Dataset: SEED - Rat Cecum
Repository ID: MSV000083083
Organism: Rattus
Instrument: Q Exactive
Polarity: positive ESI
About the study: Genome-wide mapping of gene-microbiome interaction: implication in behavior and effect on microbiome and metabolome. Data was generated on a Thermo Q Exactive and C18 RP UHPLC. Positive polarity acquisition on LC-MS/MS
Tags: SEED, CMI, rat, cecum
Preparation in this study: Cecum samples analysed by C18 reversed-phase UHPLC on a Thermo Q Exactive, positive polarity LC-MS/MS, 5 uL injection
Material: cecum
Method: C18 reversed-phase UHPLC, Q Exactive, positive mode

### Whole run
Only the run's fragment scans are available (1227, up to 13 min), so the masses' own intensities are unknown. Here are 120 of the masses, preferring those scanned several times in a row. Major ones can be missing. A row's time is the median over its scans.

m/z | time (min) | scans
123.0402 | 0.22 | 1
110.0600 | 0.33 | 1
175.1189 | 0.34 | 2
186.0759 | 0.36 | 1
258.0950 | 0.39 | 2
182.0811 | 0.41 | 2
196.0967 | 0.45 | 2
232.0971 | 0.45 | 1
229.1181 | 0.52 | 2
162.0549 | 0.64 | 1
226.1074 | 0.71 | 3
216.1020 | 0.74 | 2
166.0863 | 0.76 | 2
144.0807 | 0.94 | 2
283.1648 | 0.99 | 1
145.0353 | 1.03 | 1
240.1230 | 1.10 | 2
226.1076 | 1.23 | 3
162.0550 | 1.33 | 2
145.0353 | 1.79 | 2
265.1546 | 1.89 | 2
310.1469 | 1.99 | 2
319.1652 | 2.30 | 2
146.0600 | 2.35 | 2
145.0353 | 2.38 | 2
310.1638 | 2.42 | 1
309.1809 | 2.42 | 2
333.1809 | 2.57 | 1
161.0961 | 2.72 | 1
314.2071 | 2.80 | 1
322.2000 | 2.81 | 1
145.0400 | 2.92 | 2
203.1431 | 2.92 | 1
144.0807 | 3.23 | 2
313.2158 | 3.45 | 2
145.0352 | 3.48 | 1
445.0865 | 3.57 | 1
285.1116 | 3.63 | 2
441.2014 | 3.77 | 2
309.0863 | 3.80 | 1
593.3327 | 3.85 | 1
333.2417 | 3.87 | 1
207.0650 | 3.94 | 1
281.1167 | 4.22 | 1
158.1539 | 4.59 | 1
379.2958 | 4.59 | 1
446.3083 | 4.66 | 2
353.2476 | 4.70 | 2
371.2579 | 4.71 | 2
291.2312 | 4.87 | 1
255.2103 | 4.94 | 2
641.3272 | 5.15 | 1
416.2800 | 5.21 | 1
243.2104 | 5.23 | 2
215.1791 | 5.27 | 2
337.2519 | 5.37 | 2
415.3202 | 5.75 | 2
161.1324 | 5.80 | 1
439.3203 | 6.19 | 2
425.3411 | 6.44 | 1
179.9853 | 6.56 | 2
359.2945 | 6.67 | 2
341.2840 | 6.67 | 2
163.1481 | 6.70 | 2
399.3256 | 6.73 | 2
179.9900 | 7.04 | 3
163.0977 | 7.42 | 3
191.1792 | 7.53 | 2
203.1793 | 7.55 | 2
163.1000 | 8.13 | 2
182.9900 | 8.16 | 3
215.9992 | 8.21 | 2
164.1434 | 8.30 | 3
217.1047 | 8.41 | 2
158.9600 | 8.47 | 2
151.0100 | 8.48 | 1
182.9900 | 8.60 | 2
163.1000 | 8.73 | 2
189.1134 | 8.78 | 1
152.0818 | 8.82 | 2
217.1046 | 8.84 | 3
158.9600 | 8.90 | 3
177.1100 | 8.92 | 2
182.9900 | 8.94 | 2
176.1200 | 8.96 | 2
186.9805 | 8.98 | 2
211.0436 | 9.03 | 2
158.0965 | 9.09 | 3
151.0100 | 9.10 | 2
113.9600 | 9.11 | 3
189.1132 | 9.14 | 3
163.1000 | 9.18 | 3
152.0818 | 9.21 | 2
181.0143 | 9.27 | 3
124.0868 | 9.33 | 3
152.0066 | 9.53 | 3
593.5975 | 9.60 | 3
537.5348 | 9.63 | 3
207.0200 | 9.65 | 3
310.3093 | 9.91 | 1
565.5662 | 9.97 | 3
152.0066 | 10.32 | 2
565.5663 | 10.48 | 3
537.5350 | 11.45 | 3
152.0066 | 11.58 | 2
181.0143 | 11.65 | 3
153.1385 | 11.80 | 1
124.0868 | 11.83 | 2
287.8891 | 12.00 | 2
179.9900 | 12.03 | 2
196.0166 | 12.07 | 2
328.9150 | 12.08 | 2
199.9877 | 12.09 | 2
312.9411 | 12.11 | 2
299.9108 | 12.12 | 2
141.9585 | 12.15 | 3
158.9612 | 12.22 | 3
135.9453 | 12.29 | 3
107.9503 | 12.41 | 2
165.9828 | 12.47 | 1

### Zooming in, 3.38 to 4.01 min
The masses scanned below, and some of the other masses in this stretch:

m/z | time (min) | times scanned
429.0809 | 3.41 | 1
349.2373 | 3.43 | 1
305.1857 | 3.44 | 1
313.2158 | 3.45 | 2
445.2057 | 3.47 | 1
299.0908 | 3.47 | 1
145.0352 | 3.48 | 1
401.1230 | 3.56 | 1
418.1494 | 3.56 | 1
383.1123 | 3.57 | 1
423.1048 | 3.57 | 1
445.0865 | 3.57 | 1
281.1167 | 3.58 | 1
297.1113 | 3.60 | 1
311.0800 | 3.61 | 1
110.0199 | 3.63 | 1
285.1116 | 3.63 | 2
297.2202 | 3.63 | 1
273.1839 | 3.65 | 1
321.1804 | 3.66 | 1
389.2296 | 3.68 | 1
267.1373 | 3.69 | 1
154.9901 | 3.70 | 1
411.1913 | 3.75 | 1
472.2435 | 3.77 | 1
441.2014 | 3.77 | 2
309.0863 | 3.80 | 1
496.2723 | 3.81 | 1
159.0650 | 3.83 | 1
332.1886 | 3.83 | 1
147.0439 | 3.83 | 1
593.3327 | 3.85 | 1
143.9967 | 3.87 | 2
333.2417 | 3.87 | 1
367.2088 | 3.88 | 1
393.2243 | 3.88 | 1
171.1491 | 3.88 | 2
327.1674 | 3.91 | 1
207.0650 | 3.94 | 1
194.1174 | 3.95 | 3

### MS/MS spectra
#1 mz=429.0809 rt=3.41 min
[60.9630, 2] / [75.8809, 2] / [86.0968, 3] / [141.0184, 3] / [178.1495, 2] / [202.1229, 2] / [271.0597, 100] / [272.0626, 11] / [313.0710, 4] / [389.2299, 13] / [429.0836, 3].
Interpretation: Tentative composition C21H17O10+. Estimated probability 0.79.
Candidates for C21H18O11 [M+H-H2O]+, with the chance of each: baicalin, O=C(O)C1OC(Oc2cc3oc(-c4ccccc4)cc(=O)c3c(O)c2O)C(O)C(O)C1O, p=13%; none of these, p=87%
Peak assignments: m/z 271.0597 C15H11O5+; m/z 429.0836 precursor

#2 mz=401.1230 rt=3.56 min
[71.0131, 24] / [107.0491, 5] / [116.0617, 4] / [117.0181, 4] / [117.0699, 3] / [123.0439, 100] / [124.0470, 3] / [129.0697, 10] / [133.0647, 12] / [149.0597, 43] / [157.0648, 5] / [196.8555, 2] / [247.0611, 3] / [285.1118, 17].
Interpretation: Tentative composition C21H21O8+. Estimated probability 0.76.
Peak assignments: m/z 71.0131 C3H3O2+; m/z 107.0491 C7H7O+; m/z 123.0439 C7H7O2+; m/z 129.0697 C10H9+; m/z 133.0647 C9H9O+; m/z 149.0597 C9H9O2+; m/z 157.0648 C11H9O+; m/z 285.1118 C17H17O4+

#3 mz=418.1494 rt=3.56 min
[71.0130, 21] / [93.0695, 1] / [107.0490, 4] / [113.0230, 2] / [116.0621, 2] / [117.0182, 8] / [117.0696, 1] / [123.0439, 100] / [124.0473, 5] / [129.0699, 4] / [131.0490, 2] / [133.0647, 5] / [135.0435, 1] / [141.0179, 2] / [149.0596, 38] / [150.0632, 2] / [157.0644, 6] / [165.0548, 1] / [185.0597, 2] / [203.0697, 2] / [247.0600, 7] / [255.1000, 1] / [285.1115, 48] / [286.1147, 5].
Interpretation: Tentative composition C21H24NO8+. Estimated probability 0.73.
Peak assignments: m/z 71.0130 C3H3O2+; m/z 107.0490 C7H7O+; m/z 117.0182 C4H5O4+; m/z 123.0439 C7H7O2+; m/z 129.0699 C10H9+; m/z 133.0647 C9H9O+; m/z 149.0596 C9H9O2+; m/z 157.0644 C11H9O+; m/z 247.0600 C13H11O5+; m/z 285.1115 C17H17O4+

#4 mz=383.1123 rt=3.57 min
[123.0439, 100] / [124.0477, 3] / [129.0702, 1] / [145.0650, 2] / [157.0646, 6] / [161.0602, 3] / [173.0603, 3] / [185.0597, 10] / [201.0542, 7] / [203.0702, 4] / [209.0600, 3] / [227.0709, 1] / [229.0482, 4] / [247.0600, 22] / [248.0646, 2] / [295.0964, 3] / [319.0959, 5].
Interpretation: Tentative composition C21H19O7+. Estimated probability 0.74.
Peak assignments: m/z 123.0439 C7H7O2+; m/z 157.0646 C11H9O+; m/z 185.0597 C12H9O2+; m/z 201.0542 C12H9O3+; m/z 247.0600 C13H11O5+; m/z 319.0959 C20H15O4+

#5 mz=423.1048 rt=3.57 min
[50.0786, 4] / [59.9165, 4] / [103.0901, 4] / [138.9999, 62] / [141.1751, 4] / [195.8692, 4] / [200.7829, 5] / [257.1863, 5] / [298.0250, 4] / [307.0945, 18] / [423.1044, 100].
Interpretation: C21H20NaO8+; most likely C21H20O8 as [M+Na]+. No structure assigned. Estimated probability 0.70.
Peak assignments: m/z 138.9999 C4H4NaO4+; m/z 307.0945 C17H16NaO4+; m/z 423.1044 precursor

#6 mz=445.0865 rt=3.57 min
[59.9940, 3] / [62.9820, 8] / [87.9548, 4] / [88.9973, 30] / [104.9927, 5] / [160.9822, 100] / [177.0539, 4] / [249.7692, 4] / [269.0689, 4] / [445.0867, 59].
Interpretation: Appears at about the same time as scan 5, and the two masses fit one molecule, C21H20O8, as [M+Na]+ there and [M+2Na-H]+ here. Without that clue: Ranked ion formulas (unconfirmed): C22H22O6PS+ 0.23. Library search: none.

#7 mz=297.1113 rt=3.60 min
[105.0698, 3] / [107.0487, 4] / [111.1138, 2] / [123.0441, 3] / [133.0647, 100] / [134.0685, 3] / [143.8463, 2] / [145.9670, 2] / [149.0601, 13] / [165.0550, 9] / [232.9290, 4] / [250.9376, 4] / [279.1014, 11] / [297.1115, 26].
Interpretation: Composition C18H17O4+; not identified further. Estimated probability 1.00.
Candidates for C18H18O5 [M+H-H2O]+, with the chance of each: 4-Hydroxyenterolactone, O=C1OCC(Cc2cccc(O)c2)C1Cc1ccc(O)c(O)c1, p=24%; 5-Hydroxyenterolactone, O=C1OCC(Cc2cccc(O)c2)C1Cc1cc(O)cc(O)c1, p=20%; 6-Hydroxyenterolactone, O=C1OCC(Cc2cccc(O)c2)C1Cc1cc(O)ccc1O, p=9%; 2-Hydroxyenterolactone, O=C1OCC(Cc2cccc(O)c2)C1Cc1cccc(O)c1O, p=4%; none of these, p=43%
Peak assignments: m/z 133.0647 C9H9O+; m/z 149.0601 C9H9O2+; m/z 165.0550 C9H9O3+; m/z 279.1014 C18H15O3+; m/z 297.1115 precursor

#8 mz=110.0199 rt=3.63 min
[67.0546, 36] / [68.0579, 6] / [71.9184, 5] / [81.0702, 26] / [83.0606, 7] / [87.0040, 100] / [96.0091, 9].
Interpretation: Reads as inorganic or metal-containing ion. This scan alone may not settle the call. Estimated probability 0.90.

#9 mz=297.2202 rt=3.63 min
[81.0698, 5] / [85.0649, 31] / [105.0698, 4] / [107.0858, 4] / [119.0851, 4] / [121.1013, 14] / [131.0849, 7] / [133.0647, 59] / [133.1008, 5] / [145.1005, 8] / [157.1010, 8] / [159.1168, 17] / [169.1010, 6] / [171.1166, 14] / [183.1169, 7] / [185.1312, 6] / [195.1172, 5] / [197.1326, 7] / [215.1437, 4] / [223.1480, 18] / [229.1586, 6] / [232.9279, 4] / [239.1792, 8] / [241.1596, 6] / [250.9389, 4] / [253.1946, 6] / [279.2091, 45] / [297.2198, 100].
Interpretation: Tentative composition C21H29O+. Estimated probability 0.84.
Candidates, with the chance of each: 7-Dehydropregnenolone, CC(=O)C1CCC2C3=CC=C4CC(O)CCC4(C)C3CCC12C as [M+H-H2O]+, p=30%; CC(=O)C1CCC2C3=CC=C4C=CCCC4(C)C3CCC12C as [M+H]+, p=12%; CC(=O)C1CCC2C3=CC=C4CCCC(O)C4(C)C3CCC12C as [M+H-H2O]+, p=4%; none of these, p=54%
Peak assignments: m/z 81.0698 C6H9+; m/z 85.0649 C5H9O+; m/z 105.0698 C8H9+; m/z 107.0858 C8H11+; m/z 119.0851 C9H11+; m/z 121.1013 C9H13+; m/z 131.0849 C10H11+; m/z 133.0647 C9H9O+; m/z 133.1008 C10H13+; m/z 145.1005 C11H13+; m/z 157.1010 C12H13+; m/z 159.1168 C12H15+; m/z 169.1010 C13H13+; m/z 171.1166 C13H15+; m/z 183.1169 C14H15+; m/z 195.1172 C15H15+; m/z 197.1326 C15H17+; m/z 215.1437 C15H19O+; m/z 223.1480 C17H19+; m/z 229.1586 C16H21O+; m/z 239.1792 C18H23+; m/z 253.1946 C19H25+; m/z 297.2198 precursor

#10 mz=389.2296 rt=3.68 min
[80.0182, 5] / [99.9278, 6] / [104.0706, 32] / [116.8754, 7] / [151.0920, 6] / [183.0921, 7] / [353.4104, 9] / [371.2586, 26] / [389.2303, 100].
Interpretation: Tentative composition C21H34NaO5+. This scan alone may not settle the call.

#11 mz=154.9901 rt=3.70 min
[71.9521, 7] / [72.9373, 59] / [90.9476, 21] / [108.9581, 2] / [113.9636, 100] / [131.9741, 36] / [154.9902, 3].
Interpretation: Reads as inorganic or metal-containing ion. Estimated probability 0.80.

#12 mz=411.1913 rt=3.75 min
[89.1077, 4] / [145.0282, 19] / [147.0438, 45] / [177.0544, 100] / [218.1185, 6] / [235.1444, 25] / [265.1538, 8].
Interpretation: [M+H]+ of C23H26N2O5, probably COc1cc(C=CC(=O)NCCCCNC(=O)C=Cc2ccc(O)cc2)ccc1O. Estimated probability 0.72.
Candidates for C23H26N2O5 [M+H]+, with the chance of each: COc1cc(C=CC(=O)NCCCCNC(=O)C=Cc2ccc(O)cc2)ccc1O, p=72%; Coumaroyl feruloylputrescine, COc1cc(C=CC(=O)N(CCCCN)C(=O)C=Cc2ccc(O)cc2)ccc1O, p=4%; none of these, p=24%
Peak assignments: m/z 89.1077 C4H13N2+; m/z 145.0282 C9H5O2+; m/z 147.0438 C9H7O2+ coumaroyl acylium; m/z 177.0544 C10H9O3+ feruloyl acylium; m/z 235.1444 C13H19N2O2+ (piece *NCCCCNC(=O)C=Cc1ccc(O)cc1); m/z 265.1538 C14H21N2O3+

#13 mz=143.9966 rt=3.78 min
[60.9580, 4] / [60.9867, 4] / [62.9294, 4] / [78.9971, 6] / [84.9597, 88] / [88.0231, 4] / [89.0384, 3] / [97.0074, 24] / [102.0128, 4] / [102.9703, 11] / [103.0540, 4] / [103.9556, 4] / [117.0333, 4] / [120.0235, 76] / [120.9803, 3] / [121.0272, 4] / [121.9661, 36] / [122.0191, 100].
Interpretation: Reads as inorganic or metal-containing ion. This scan alone may not settle the call. Estimated probability 0.78.

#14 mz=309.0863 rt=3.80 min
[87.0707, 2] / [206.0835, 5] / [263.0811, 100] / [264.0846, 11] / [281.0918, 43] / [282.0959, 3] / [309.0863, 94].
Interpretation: [M+H]+ of C17H12N2O4, probably Flazin, O=C(O)c1cc2c([nH]c3ccccc32)c(-c2ccc(CO)o2)n1. Estimated probability 0.75.
Candidates for C17H12N2O4 [M+H]+, with the chance of each: Flazin, O=C(O)c1cc2c([nH]c3ccccc32)c(-c2ccc(CO)o2)n1, p=75%; none of these, p=25%
Peak assignments: m/z 263.0811 C16H11N2O2+; m/z 281.0918 C16H13N2O3+; m/z 309.0863 precursor

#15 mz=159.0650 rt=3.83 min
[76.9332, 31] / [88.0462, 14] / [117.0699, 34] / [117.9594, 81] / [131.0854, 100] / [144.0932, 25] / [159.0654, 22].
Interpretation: Reads as inorganic or metal-containing ion. This scan alone may not settle the call. Estimated probability 0.77.

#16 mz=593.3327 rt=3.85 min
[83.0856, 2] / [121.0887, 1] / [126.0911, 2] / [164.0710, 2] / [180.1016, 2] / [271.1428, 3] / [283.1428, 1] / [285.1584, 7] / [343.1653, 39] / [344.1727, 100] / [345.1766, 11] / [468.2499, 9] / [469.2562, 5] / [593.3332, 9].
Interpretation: C33H45N4O6+; most likely C33H44N4O6 as [M+H]+. No structure assigned. Estimated probability 0.74.
Candidates for C33H44N4O6 [M+H]+, with the chance of each: CCC1=C(C)C(Cc2[nH]c(C=C3N=C(CC4NC(=O)C(C)C4CC)C(C)=C3CCC(=O)O)c(CCC(=O)O)c2C)NC1=O (in silico), p=16%; none of these, p=84%
Peak assignments: m/z 343.1653 C19H23N2O4+; m/z 344.1727 C19H24N2O4+•; m/z 468.2499 C26H34N3O5+; m/z 593.3332 precursor

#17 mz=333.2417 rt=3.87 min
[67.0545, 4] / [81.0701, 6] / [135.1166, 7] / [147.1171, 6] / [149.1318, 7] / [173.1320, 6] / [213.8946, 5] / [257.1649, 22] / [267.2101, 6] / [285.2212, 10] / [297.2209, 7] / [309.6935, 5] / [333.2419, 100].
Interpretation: Tentative composition C21H33O3+. Estimated probability 0.74.
Candidates for C21H32O3 [M+H]+, with the chance of each: CC12CCC3C(CCC4CC(CC(=O)O)=CCC43C)C1CCC2O, p=10%; CC(=O)C1(O)CCC2C3CCC4CC(O)=CCC4(C)C3CCC21C, p=8%; CC(=O)C1CCC2C3CC(=O)C4CC(C)(O)CCC4C3CCC12C, p=4%; none of these, p=78%
Peak assignments: m/z 67.0545 C5H7+; m/z 81.0701 C6H9+; m/z 135.1166 C10H15+; m/z 147.1171 C11H15+; m/z 149.1318 C11H17+; m/z 173.1320 C13H17+; m/z 267.2101 C20H27+; m/z 285.2212 C20H29O+; m/z 297.2209 C21H29O+; m/z 333.2419 precursor

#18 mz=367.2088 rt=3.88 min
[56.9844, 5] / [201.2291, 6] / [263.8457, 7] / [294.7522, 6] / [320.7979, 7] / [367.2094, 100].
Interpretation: Tentative composition C18H32NaO6+. This scan alone may not settle the call.

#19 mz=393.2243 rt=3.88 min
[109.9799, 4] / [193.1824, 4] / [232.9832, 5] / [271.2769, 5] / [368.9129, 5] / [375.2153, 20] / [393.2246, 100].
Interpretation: C20H34NaO6+; most likely C20H34O6 as [M+Na]+. No structure assigned.

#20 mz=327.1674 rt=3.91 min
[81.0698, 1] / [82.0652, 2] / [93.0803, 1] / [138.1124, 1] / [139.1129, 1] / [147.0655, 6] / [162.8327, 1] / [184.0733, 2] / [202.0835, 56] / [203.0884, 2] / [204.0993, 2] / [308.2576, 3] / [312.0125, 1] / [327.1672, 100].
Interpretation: C17H24N2NaO3+; most likely C17H24N2O3 as [M+Na]+. No structure assigned. This scan alone may not settle the call. Estimated probability 0.75.
Peak assignments: m/z 202.0835 C10H13NNaO2+; m/z 327.1672 precursor

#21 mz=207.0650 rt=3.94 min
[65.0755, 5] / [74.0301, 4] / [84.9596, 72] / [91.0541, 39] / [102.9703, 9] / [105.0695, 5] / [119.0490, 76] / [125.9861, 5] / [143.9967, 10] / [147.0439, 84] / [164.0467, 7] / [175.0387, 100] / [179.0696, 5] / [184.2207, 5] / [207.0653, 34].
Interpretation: Composition C11H11O4+; not identified further. Estimated probability 1.00. Likely class: Cinnamic acids and derivatives.
Peak assignments: m/z 91.0541 C7H7+; m/z 105.0695 C8H9+; m/z 119.0490 C8H7O+; m/z 147.0439 C9H7O2+; m/z 175.0387 C10H7O3+; m/z 179.0696 C10H11O3+; m/z 207.0653 precursor

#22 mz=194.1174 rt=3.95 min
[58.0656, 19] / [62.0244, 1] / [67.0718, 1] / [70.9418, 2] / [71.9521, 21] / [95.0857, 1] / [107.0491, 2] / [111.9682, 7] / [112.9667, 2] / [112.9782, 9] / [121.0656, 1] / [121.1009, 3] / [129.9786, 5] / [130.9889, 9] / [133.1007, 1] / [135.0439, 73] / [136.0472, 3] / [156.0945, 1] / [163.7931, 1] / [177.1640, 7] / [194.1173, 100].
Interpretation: C11H16NO2+; most likely C11H16NO2 as [M]+. No structure assigned. Estimated probability 0.81.
Candidates for C11H16NO2 [M]+, with the chance of each: (4-carboxyphenyl)methyl-trimethylazanium, C[N+](C)(C)Cc1ccc(C(=O)O)cc1, p=48%; (3-carboxyphenyl)methyl-trimethylazanium, C[N+](C)(C)Cc1cccc(C(=O)O)c1, p=3%; none of these, p=49%
Peak assignments: m/z 58.0656 C3H8N+; m/z 121.1009 C9H13+; m/z 135.0439 C8H7O2+; m/z 194.1173 precursor

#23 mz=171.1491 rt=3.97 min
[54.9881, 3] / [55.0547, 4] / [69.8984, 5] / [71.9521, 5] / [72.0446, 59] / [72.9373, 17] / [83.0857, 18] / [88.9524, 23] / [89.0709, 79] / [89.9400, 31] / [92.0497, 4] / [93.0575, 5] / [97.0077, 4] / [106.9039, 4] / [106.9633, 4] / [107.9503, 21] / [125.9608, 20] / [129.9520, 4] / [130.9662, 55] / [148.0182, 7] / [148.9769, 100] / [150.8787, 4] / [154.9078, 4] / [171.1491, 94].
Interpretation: Tentative composition C9H19N2O+.

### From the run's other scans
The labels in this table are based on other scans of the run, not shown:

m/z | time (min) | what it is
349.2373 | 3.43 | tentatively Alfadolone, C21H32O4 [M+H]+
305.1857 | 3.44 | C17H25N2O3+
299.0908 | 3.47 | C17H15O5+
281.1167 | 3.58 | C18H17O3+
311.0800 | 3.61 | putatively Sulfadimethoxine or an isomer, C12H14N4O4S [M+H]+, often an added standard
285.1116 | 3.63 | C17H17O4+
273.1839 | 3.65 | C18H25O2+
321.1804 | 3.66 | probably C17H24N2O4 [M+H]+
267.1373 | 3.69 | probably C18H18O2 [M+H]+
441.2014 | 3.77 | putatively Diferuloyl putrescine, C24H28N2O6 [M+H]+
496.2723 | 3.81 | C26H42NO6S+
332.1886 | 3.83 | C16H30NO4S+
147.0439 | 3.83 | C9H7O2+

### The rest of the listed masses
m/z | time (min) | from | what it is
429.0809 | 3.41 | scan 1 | tentatively C21H17O10+
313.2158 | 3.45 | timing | probably [M+H-2H2O]+ of the molecule that gives 349.2373 (tentatively Alfadolone)
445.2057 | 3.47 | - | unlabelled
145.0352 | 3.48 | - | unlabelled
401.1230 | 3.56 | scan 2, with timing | probably [M+H]+ of the molecule that gives 423.1048 (C21H20O8)
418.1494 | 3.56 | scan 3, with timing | probably [M+NH4]+ of the molecule that gives 423.1048 (C21H20O8)
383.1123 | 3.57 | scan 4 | tentatively C21H19O7+
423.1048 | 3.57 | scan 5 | probably C21H20O8 [M+Na]+
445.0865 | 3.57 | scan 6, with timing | probably [M+2Na-H]+ of the molecule that gives 423.1048 (C21H20O8)
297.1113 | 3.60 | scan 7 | C18H17O4+
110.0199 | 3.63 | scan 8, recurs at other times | probably an inorganic or metal-containing ion (perhaps background, or a peak's tail)
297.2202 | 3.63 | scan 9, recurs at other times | tentatively C21H29O+ (perhaps background, or a peak's tail)
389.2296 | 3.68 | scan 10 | tentatively C21H34NaO5+
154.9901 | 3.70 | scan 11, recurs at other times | probably an inorganic or metal-containing ion (perhaps background, or a peak's tail)
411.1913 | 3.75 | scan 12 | likely COc1cc(C=CC(=O)NCCCCNC(=O)C=Cc2ccc(O)cc2)ccc1O, C23H26N2O5 [M+H]+
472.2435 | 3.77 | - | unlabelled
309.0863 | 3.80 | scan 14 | likely Flazin, C17H12N2O4 [M+H]+
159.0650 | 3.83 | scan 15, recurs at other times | probably an inorganic or metal-containing ion (perhaps background, or a peak's tail)
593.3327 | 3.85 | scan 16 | probably C33H44N4O6 [M+H]+
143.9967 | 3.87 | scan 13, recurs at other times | probably an inorganic or metal-containing ion (perhaps background, or a peak's tail)
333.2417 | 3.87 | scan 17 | tentatively C21H33O3+
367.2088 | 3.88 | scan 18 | tentatively C18H32NaO6+
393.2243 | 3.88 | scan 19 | probably C20H34O6 [M+Na]+
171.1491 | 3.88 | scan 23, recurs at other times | tentatively C9H19N2O+ (perhaps background, or a peak's tail)
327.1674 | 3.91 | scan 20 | probably C17H24N2O3 [M+Na]+
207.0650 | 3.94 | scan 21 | C11H11O4+
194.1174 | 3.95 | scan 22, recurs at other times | probably C11H16NO2 [M]+ (perhaps background, or a peak's tail)

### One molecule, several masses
- At 3.43 min, 2 masses probably come from one molecule, tentatively Alfadolone (C21H32O4): 349.2373 [M+H]+ and 313.2158 [M+H-2H2O]+.
- At 3.57 min, 4 masses probably come from one molecule, C21H20O8: 423.1048 [M+Na]+, 401.1230 [M+H]+, 418.1494 [M+NH4]+ and 445.0865 [M+2Na-H]+.